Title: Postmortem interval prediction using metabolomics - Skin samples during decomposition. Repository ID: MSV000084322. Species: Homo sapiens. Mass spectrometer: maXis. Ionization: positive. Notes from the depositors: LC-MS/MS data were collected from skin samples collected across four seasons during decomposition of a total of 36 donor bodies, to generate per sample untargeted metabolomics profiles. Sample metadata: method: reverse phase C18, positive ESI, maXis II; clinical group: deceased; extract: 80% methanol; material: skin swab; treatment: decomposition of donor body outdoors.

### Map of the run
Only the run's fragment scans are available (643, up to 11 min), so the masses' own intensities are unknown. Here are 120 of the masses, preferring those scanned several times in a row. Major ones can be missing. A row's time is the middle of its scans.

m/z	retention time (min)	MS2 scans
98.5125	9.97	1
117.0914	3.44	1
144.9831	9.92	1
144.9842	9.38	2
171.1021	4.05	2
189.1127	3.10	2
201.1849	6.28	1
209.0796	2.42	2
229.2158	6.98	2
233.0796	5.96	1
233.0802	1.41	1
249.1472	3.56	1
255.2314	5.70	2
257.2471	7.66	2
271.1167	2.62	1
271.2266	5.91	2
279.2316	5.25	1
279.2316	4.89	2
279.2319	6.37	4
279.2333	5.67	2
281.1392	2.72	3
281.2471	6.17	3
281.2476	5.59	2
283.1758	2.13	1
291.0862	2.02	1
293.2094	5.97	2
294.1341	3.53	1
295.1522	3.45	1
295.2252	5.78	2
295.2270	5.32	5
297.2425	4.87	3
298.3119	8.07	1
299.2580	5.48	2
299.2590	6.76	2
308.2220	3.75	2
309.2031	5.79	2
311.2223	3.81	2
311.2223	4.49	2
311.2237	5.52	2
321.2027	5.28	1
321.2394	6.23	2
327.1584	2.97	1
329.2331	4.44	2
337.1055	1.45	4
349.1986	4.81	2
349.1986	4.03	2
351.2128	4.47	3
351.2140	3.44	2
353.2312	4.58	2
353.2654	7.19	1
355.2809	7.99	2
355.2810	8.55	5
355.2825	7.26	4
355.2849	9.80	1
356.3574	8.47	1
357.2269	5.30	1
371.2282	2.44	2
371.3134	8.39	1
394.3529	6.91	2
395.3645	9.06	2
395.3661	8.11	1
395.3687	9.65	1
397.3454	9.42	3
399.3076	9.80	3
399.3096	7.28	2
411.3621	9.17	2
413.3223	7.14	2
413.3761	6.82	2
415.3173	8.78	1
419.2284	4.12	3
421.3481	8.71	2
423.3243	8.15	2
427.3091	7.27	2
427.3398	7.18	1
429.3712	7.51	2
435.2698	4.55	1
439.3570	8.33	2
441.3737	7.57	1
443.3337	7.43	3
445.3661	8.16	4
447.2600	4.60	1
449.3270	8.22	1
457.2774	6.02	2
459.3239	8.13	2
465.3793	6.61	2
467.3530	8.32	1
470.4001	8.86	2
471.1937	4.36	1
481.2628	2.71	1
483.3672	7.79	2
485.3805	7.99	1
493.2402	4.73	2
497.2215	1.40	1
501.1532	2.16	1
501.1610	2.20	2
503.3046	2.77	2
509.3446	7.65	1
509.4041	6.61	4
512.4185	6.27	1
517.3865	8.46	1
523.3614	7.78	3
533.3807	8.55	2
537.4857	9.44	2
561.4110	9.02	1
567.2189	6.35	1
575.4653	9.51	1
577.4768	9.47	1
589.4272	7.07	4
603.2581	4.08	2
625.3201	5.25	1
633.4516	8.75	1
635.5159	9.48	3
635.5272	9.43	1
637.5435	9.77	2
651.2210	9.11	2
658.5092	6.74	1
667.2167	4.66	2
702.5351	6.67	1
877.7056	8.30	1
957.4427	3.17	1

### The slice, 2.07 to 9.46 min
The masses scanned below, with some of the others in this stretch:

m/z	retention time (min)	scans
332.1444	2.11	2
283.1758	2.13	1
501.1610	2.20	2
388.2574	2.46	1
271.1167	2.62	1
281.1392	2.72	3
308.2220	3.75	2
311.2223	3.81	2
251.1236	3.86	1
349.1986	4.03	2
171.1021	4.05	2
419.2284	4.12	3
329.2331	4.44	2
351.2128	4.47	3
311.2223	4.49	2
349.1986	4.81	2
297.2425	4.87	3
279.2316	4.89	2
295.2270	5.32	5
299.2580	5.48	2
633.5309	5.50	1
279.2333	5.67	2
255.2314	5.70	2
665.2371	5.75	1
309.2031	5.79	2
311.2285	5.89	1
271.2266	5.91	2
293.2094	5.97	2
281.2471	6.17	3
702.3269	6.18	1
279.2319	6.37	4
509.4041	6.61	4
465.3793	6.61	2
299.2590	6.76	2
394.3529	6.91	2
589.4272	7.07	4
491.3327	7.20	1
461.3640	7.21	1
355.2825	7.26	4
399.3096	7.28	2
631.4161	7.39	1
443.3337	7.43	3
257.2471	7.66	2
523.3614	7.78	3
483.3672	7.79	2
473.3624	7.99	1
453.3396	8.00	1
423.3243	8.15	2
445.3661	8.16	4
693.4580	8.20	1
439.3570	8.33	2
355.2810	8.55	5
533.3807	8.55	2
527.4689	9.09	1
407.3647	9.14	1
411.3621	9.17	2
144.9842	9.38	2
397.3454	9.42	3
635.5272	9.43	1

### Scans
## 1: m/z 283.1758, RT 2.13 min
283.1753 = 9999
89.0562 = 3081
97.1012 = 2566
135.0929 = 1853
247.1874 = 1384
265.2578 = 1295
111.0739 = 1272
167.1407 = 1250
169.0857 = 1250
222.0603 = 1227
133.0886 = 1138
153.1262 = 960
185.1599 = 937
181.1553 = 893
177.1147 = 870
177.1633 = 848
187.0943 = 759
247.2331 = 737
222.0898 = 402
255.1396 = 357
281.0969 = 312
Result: Ion formula probably C12H27O7+. This scan alone may not settle the call.

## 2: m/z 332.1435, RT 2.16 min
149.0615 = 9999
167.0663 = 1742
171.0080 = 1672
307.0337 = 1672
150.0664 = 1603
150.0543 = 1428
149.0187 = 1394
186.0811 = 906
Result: Ranked ion formulas (unconfirmed): C13H22N3O7+, score 0.18.

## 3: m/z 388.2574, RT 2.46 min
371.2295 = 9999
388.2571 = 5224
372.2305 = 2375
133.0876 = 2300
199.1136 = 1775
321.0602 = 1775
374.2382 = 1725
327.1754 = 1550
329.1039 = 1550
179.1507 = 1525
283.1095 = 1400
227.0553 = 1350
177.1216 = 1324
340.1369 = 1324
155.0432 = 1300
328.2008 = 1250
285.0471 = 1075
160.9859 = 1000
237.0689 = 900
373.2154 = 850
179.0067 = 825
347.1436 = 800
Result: Ion formula probably C16H38NO9+. This scan alone may not settle the call.

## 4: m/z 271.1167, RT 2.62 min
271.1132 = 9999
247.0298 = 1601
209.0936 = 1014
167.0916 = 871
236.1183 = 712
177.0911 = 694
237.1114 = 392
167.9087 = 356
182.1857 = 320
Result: The ion is C11H20NaO6+. Another ion of the same compound would help confirm this.

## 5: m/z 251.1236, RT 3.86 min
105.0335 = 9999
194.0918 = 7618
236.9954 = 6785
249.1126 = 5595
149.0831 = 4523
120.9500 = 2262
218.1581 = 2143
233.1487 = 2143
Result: The ion is C12H20NaO4+. Another ion of the same compound would help confirm this.

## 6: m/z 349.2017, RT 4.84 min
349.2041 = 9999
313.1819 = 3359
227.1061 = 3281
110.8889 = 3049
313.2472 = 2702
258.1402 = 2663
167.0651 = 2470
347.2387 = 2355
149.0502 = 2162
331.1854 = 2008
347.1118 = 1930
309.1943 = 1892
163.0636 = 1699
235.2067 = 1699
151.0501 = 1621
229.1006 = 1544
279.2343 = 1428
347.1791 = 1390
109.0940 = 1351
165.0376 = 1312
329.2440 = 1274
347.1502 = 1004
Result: Ion formula probably C20H29O5+. This scan alone may not settle the call. Much of the strong signal is not assigned to this ion.

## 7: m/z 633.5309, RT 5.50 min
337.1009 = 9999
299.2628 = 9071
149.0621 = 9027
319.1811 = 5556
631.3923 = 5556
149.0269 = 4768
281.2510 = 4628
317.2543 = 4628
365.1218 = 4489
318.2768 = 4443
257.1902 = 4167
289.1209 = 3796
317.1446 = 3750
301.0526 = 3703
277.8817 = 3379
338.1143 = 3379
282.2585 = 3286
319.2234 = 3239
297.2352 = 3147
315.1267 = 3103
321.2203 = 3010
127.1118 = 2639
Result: The ion is C36H73O8+. This scan alone may not settle the call. Much of the strong signal is not assigned to this ion.

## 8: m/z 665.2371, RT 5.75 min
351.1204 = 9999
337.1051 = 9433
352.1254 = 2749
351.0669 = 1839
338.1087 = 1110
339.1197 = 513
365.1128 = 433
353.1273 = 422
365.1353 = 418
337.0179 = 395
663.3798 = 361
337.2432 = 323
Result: Ranked ion formulas (unconfirmed): C27H41N2O17+, score 0.10.

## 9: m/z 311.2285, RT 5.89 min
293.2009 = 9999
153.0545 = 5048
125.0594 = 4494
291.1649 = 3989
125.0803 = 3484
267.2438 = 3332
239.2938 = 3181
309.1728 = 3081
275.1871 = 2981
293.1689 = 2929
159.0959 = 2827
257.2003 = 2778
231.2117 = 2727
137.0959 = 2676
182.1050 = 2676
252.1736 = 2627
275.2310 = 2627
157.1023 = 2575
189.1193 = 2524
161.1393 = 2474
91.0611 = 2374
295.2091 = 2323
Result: Neutral losses: 3 H2O to 257.2003. Small ions: 161.1393 C6H17N4O+.

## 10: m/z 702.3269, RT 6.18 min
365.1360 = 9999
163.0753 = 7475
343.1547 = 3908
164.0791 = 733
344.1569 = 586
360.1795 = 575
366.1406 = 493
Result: Tentatively Di(propylene glycol) dibenzoate, CC(COCC(C)OC(=O)c1ccccc1)OC(=O)c1ccccc1 (C20H22O5, [2M+NH4]+). Another ion of the same compound would help confirm this.
Peaks:
- m/z 163.0753 C10H11O2+
- m/z 343.1547 C20H23O5+
- m/z 360.1795 C20H26NO5+

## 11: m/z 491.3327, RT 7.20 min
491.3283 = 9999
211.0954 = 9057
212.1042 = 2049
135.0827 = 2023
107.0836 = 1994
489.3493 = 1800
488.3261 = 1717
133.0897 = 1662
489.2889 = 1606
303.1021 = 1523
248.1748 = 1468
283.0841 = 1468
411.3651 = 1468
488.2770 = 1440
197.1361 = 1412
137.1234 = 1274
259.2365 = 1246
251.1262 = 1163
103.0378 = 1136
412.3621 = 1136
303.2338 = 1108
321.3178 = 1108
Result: Neutral losses: HPO3 to 411.3651. Small ions: 103.0378 C4H7O3+.

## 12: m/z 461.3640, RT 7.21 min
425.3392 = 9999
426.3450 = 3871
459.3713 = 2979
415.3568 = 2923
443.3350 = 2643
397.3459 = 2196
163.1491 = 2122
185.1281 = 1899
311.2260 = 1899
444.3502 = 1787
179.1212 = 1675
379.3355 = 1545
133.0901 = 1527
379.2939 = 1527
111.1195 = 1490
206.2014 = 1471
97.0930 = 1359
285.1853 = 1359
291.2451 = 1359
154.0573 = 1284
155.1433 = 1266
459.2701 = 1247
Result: Ion formula probably C29H49O4+. This scan alone may not settle the call.

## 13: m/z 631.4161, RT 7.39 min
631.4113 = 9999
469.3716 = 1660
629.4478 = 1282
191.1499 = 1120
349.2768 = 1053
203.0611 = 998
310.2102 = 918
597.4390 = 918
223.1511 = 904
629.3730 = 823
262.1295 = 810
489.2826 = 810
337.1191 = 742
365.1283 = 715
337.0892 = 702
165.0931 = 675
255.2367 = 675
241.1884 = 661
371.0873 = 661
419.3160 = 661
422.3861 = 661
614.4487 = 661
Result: Ion formula probably C35H60NaO8+. Another ion of the same compound would help confirm this.

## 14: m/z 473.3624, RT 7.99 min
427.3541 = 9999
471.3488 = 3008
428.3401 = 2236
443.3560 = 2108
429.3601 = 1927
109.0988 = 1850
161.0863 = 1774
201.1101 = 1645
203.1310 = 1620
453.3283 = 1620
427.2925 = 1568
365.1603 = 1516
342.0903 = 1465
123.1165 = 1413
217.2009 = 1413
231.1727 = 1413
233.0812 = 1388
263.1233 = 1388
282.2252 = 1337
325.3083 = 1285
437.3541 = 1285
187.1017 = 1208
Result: Ion formula probably C30H49O4+. Much of the strong signal is not assigned to this ion.

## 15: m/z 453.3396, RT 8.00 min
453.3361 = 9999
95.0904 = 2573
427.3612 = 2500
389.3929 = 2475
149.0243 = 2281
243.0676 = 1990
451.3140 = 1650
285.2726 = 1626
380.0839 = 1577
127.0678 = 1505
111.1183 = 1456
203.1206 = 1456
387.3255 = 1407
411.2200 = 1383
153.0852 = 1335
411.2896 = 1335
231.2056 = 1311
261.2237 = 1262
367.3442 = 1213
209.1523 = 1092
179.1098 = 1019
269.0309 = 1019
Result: Ion formula probably C30H45O3+. This scan alone may not settle the call. Much of the strong signal is not assigned to this ion.

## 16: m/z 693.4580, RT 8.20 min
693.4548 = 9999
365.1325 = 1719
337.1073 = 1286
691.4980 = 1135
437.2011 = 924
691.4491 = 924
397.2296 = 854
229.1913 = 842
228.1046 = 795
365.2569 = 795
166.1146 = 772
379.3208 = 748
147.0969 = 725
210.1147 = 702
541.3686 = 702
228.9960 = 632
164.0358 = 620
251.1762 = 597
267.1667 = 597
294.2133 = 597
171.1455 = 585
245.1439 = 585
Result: Ion formula probably C37H66NaO10+. Another ion of the same compound would help confirm this.

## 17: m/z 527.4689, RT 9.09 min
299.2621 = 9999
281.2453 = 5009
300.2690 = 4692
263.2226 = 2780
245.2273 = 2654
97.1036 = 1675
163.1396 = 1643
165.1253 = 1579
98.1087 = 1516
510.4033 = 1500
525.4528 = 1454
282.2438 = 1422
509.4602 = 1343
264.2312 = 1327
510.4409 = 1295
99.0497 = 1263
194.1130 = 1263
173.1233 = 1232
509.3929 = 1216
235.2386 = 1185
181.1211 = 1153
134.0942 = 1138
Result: Ion formula probably C32H63O5+. This scan alone may not settle the call.

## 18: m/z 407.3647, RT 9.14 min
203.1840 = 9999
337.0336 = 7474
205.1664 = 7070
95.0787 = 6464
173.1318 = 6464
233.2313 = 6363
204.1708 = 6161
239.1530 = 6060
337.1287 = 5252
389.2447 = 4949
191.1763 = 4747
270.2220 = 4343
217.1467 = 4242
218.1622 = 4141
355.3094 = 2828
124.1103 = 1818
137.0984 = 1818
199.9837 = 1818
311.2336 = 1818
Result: Ion formula probably C30H47+. This scan alone may not settle the call. Much of the strong signal is not assigned to this ion.

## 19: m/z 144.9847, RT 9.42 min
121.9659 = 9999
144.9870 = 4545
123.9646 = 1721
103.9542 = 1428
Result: Likely inorganic or metal-containing ion. This scan alone may not settle the call.

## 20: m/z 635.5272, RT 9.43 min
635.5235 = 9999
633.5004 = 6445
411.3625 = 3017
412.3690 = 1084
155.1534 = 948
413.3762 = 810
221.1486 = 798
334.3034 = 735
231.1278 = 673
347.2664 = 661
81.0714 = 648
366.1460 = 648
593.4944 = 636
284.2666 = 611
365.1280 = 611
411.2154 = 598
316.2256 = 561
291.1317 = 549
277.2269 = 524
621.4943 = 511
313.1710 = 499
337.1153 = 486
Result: Ion formula probably C39H71O6+. This scan alone may not settle the call.

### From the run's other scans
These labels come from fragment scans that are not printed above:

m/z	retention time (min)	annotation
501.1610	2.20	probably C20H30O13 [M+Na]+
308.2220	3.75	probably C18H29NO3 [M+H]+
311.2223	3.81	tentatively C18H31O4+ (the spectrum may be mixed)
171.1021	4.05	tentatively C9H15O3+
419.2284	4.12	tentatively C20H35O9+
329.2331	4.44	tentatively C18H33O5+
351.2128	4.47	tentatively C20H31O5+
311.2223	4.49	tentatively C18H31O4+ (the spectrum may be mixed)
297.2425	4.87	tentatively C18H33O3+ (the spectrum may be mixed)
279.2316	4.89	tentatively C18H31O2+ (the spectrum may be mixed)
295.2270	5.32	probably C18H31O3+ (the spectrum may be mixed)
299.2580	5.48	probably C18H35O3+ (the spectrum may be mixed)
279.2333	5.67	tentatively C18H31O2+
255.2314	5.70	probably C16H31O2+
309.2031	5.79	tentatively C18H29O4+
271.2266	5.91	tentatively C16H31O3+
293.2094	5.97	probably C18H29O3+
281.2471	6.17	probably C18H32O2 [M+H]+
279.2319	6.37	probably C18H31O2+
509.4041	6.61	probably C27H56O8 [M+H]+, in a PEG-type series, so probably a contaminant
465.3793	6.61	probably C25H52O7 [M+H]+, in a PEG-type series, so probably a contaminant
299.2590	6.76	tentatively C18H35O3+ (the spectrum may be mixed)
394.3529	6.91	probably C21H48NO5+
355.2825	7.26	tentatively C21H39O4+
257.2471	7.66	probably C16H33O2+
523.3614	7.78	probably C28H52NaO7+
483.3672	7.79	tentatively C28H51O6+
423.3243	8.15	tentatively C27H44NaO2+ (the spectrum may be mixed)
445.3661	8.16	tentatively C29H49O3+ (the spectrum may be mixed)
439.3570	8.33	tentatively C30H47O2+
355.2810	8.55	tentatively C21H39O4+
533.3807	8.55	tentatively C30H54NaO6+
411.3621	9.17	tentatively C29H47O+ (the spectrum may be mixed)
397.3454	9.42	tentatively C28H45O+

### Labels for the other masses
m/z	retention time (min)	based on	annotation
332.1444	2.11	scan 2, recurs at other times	unassigned (perhaps background, or a peak's tail)
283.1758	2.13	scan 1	tentatively C12H27O7+
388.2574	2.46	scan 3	tentatively C16H38NO9+
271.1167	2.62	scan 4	probably C11H20NaO6+
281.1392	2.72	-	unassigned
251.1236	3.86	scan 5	probably C12H20NaO4+
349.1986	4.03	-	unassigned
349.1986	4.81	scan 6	tentatively C20H29O5+ (the spectrum may be mixed)
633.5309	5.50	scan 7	probably C36H73O8+ (the spectrum may be mixed)
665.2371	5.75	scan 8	unassigned
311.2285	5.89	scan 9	unassigned
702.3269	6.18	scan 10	tentatively Di(propylene glycol) dibenzoate, C20H22O5 [2M+NH4]+, usually a lab contaminant
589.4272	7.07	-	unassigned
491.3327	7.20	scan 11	unassigned
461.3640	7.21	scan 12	tentatively C29H49O4+
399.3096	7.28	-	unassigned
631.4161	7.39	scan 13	tentatively C35H60NaO8+
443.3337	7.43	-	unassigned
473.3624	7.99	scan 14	tentatively C30H49O4+ (the spectrum may be mixed)
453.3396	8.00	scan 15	tentatively C30H45O3+ (the spectrum may be mixed)
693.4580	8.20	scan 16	tentatively C37H66NaO10+
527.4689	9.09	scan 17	tentatively C32H63O5+
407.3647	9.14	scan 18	tentatively C30H47+ (the spectrum may be mixed)
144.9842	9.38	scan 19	probably an inorganic or metal-containing ion
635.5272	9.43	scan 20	tentatively C39H71O6+